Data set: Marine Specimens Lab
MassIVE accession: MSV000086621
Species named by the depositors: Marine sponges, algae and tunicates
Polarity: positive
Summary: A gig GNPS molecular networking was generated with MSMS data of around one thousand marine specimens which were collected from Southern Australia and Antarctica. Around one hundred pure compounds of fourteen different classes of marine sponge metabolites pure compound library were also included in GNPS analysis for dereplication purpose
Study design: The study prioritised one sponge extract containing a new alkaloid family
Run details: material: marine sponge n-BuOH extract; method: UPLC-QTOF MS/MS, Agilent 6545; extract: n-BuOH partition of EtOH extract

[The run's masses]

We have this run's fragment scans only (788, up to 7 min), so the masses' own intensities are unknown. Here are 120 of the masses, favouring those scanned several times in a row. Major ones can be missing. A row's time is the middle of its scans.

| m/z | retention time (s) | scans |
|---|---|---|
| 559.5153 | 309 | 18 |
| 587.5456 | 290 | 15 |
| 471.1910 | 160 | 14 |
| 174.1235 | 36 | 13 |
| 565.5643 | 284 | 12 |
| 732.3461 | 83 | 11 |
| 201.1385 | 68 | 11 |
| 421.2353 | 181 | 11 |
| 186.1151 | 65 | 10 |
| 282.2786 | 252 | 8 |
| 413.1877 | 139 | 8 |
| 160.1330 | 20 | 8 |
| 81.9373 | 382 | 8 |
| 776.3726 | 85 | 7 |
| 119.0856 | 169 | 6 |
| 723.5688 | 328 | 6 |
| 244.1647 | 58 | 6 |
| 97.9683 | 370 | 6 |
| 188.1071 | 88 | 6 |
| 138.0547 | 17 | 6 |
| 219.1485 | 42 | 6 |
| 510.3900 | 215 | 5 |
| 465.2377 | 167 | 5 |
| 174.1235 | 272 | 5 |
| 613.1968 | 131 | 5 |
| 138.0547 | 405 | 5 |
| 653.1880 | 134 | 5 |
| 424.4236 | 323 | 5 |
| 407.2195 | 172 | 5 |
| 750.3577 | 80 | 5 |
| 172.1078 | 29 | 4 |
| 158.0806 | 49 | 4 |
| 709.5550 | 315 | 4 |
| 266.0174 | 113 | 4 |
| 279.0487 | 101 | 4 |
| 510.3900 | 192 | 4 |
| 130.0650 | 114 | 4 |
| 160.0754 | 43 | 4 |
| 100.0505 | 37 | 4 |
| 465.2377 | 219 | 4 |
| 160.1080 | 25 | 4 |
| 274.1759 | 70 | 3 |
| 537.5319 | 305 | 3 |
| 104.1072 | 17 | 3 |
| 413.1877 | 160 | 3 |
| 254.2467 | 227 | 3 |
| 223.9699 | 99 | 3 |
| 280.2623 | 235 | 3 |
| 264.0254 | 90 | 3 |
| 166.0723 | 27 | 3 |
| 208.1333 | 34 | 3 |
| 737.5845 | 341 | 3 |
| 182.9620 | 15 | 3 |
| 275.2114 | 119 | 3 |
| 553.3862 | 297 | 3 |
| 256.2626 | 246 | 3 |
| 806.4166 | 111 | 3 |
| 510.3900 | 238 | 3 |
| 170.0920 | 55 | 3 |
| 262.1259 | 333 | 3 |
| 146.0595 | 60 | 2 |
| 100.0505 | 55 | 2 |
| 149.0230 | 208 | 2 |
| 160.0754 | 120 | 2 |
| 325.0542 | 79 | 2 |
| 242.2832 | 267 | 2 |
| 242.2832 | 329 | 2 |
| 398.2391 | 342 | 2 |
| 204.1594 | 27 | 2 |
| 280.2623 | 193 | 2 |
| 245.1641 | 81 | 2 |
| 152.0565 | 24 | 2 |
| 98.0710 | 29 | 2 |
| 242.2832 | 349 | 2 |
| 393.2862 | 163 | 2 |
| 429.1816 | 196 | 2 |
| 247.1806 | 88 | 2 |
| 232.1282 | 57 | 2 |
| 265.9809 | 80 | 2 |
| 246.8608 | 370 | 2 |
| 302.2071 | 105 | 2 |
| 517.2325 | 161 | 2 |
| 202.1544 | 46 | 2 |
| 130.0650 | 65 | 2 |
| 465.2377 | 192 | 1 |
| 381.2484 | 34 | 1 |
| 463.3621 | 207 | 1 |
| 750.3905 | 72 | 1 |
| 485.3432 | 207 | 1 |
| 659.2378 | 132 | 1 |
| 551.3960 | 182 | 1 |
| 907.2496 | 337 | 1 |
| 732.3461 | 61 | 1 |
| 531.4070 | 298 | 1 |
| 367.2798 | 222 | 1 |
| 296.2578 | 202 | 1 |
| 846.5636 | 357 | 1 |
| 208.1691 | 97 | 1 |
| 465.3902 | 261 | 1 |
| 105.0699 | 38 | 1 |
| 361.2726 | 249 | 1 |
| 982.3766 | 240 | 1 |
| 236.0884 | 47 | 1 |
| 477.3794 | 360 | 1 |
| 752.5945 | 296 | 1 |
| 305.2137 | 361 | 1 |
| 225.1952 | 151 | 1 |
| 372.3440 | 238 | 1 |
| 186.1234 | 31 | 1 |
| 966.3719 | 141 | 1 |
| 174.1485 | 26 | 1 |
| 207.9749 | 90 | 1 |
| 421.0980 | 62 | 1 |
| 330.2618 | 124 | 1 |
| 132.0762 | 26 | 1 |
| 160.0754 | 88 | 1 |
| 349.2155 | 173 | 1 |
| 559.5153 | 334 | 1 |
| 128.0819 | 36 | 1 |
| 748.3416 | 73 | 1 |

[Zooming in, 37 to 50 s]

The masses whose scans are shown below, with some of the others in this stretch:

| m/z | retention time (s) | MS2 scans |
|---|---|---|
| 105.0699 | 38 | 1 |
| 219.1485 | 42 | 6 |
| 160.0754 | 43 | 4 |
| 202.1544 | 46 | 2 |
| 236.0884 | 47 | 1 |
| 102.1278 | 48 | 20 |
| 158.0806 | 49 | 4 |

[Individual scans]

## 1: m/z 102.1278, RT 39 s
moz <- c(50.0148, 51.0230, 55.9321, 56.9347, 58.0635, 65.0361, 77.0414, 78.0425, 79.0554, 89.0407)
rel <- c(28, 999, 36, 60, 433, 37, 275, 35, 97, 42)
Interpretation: The ion is C6H16N+. A better scan would help confirm this.

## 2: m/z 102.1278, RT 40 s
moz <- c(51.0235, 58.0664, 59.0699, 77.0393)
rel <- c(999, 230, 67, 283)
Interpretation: Likely formula C6H15N ([M+H]+, ion C6H16N+).

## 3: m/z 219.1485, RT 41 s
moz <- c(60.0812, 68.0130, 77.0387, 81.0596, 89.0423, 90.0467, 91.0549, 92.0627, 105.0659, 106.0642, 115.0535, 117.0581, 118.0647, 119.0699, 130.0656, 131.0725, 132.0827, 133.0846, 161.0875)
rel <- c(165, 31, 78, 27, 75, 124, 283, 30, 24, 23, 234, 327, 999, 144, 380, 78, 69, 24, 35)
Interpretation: The ion is C13H19N2O+.
Peak formulas, by exact mass:
- 60.0812: C3H10N+
- 77.0387: C6H5+
- 91.0549: C7H7+
- 115.0535: C9H7+
- 118.0647: C8H8N+
- 130.0656: C9H8N+ (C4H11NO lost)

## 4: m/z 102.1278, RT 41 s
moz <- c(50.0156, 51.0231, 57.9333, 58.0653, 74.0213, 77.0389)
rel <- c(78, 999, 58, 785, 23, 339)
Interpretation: Likely formula C6H15N ([M+H]+, ion C6H16N+).

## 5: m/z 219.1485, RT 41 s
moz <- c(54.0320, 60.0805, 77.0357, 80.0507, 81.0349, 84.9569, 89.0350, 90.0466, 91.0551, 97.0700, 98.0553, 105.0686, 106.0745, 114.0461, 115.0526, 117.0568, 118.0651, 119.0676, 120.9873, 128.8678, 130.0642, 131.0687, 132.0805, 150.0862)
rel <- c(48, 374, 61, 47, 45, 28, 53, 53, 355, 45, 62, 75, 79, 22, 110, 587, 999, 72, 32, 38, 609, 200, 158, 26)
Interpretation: The ion is C13H19N2O+.
Peak formulas, by exact mass:
- 60.0805: C3H10N+
- 80.0507: C5H6N+
- 81.0349: C5H5O+
- 91.0551: C7H7+
- 105.0686: C8H9+
- 115.0526: C9H7+
- 118.0651: C8H8N+
- 130.0642: C9H8N+ (C4H11NO lost)
- 132.0805: C9H10N+ (C4H9NO lost)

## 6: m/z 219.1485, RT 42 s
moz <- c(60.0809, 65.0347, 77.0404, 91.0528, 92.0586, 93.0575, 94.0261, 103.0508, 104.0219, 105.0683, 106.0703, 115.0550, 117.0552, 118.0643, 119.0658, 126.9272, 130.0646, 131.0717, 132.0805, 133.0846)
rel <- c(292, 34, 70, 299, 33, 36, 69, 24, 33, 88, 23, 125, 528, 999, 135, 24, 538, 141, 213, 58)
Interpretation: The ion is C13H19N2O+.
Peak formulas, by exact mass:
- 60.0809: C3H10N+
- 91.0528: C7H7+
- 105.0683: C8H9+
- 115.0550: C9H7+
- 118.0643: C8H8N+
- 130.0646: C9H8N+ (C4H11NO lost)
- 132.0805: C9H10N+ (C4H9NO lost)

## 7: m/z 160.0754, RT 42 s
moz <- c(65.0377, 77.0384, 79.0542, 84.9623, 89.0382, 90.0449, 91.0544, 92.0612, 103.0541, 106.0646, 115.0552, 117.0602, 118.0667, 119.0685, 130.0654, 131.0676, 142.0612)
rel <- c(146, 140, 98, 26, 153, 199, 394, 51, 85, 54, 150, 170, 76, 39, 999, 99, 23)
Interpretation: Likely formula C10H9NO ([M+H]+, ion C10H10NO+). Likely class: Indoles and derivatives.
Candidates for C10H9NO [M+H]+, with the chance of each:
- Indole-3-acetaldehyde, O=CCc1c[nH]c2ccccc12: 0.17
- none of these: 0.83
Peak formulas, by exact mass:
- 65.0377: C5H5+ (C5H5NO lost)
- 77.0384: C6H5+ (C4H5NO lost)
- 79.0542: C6H7+ (C4H3NO lost)
- 89.0382: C7H5+ (C3H5NO lost)
- 91.0544: C7H7+ (C3H3NO lost)
- 103.0541: C8H7+ (C2H3NO lost)
- 106.0646: C7H8N+ (C3H2O lost)
- 115.0552: C9H7+ (CH3NO lost)
- 130.0654: C9H8N+ (CH2O lost)

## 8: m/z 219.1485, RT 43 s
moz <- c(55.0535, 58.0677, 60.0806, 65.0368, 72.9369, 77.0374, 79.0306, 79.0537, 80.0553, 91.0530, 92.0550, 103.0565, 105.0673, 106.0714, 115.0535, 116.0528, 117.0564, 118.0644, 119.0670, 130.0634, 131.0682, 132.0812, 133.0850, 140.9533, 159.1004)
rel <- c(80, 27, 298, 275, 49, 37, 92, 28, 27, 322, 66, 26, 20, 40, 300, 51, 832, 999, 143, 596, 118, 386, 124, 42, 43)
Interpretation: The ion is C13H19N2O+.
Peak formulas, by exact mass:
- 55.0535: C4H7+
- 60.0806: C3H10N+
- 91.0530: C7H7+
- 115.0535: C9H7+
- 118.0644: C8H8N+
- 132.0812: C9H10N+ (C4H9NO lost)

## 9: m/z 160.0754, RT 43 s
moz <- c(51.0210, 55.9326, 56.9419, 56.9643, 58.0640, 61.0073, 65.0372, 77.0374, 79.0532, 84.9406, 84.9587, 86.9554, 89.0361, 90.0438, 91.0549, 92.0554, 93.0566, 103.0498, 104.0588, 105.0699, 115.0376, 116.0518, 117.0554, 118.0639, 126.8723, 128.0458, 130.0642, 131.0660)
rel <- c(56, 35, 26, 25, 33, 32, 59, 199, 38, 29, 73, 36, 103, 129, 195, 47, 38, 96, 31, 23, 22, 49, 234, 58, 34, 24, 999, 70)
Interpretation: Mass differences fit CH2O to 130.0642. Tentative formulas, best first: C10H10NO+, score 0.87. Top candidate: [M+H]+ of C10H9NO. If C10H10NO+: fragments: 130.0642 C9H8N+, 118.0639 C8H8N+, 91.0549 C7H7+, 77.0374 C6H5+, 65.0372 C5H5+.

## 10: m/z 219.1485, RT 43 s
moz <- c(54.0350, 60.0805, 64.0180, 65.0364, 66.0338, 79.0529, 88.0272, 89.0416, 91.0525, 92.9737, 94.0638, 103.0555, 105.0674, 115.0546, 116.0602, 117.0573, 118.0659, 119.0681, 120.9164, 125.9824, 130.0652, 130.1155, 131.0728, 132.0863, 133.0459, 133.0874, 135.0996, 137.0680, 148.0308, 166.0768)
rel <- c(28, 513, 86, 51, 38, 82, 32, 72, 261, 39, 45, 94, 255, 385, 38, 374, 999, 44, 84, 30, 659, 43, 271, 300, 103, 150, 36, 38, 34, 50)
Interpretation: The ion is C13H19N2O+.
Peak formulas, by exact mass:
- 60.0805: C3H10N+
- 64.0180: C4H2N+
- 79.0529: C6H7+
- 94.0638: C6H8N+
- 103.0555: C8H7+
- 115.0546: C9H7+
- 118.0659: C8H8N+
- 130.0652: C9H8N+ (C4H11NO lost)

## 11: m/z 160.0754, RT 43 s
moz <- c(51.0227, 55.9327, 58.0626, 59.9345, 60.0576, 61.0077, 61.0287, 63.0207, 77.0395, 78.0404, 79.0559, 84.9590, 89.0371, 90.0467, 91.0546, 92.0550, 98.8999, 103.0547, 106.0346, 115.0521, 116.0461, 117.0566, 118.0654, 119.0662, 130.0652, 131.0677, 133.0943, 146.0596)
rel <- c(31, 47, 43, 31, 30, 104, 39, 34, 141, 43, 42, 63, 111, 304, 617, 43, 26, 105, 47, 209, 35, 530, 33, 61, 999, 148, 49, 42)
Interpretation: The ion is C10H10NO+. Likely class: Indoles and derivatives.
Peak formulas, by exact mass:
- 77.0395: C6H5+ (C4H5NO lost)
- 89.0371: C7H5+ (C3H5NO lost)
- 91.0546: C7H7+ (C3H3NO lost)
- 103.0547: C8H7+ (C2H3NO lost)
- 130.0652: C9H8N+ (CH2O lost)
- 146.0596: C9H8NO+ (CH2 lost)

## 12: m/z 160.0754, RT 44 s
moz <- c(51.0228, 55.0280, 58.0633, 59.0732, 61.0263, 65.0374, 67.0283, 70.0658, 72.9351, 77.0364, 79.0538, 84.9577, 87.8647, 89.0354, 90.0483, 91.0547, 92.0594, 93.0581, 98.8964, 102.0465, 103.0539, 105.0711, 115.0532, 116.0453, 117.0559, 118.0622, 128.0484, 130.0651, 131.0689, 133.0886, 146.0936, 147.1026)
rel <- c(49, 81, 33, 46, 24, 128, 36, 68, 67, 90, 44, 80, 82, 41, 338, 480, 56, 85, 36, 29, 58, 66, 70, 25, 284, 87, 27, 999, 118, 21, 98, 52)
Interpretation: Likely formula C10H9NO ([M+H]+, ion C10H10NO+). Likely class: Indoles and derivatives.
Candidates for C10H9NO [M+H]+, with the chance of each:
- Indole-3-acetaldehyde, O=CCc1c[nH]c2ccccc12: 0.17
- none of these: 0.83
Peak formulas, by exact mass:
- 51.0228: C4H3+
- 65.0374: C5H5+ (C5H5NO lost)
- 79.0538: C6H7+ (C4H3NO lost)
- 91.0547: C7H7+ (C3H3NO lost)
- 103.0539: C8H7+ (C2H3NO lost)
- 105.0711: C8H9+ (C2HNO lost)
- 115.0532: C9H7+ (CH3NO lost)
- 130.0651: C9H8N+ (CH2O lost)

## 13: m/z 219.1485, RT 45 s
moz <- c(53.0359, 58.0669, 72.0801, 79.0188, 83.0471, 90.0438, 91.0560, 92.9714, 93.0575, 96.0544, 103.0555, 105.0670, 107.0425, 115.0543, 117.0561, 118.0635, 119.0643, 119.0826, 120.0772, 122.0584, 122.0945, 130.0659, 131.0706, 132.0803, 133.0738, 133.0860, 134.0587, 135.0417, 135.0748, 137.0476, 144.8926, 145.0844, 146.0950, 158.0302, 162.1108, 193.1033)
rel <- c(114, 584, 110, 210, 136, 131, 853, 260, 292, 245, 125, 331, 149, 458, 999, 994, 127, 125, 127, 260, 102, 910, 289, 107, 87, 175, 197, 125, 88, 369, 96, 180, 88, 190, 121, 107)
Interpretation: Tentative composition C13H19N2O+. Some main peaks are unassigned, so the spectrum may be mixed.

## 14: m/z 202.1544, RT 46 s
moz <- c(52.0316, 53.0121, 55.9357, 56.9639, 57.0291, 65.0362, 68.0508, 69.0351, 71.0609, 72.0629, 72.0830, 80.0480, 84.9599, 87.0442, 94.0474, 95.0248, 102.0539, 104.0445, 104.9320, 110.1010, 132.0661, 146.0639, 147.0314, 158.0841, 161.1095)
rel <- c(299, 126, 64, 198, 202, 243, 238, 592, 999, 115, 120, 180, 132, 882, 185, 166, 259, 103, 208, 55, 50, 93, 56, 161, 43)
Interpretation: Low-mass fragments fit 102.0539 C4H8NO2+, 87.0442 C4H7O2+, 71.0609 C3H7N2+, 68.0508 C4H6N+.

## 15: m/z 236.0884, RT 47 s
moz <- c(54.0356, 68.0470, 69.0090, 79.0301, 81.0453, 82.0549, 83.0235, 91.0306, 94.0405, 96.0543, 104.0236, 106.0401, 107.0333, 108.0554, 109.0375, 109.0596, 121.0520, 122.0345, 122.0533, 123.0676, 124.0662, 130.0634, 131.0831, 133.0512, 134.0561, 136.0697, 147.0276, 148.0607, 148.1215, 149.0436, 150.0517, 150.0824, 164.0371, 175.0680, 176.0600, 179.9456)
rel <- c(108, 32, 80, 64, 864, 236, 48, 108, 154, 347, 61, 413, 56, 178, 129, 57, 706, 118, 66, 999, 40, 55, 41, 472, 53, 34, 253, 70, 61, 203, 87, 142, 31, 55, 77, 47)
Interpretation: Tentative composition C8H10N7O2+.
Peak formulas, by exact mass:
- 69.0090: C2HN2O+
- 79.0301: C4H3N2+
- 81.0453: C4H5N2+
- 83.0235: C3H3N2O+
- 94.0405: C4H4N3+
- 96.0543: C4H6N3+
- 106.0401: C5H4N3+
- 108.0554: C5H6N3+
- 122.0345: C5H4N3O+
- 133.0512: C6H5N4+
- 148.0607: C6H6N5+ (C2H4N2O2 lost)

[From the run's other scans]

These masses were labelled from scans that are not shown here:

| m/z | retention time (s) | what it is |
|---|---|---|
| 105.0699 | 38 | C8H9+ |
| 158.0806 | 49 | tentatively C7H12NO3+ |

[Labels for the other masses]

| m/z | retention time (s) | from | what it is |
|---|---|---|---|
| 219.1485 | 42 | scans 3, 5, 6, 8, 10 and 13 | C13H19N2O+ |
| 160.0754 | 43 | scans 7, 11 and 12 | probably C10H9NO [M+H]+ |
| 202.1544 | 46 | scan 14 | no label |
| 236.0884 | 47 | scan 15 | tentatively C8H10N7O2+ |
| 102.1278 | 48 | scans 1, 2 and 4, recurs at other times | probably C6H15N [M+H]+ (perhaps background, or a peak's tail) |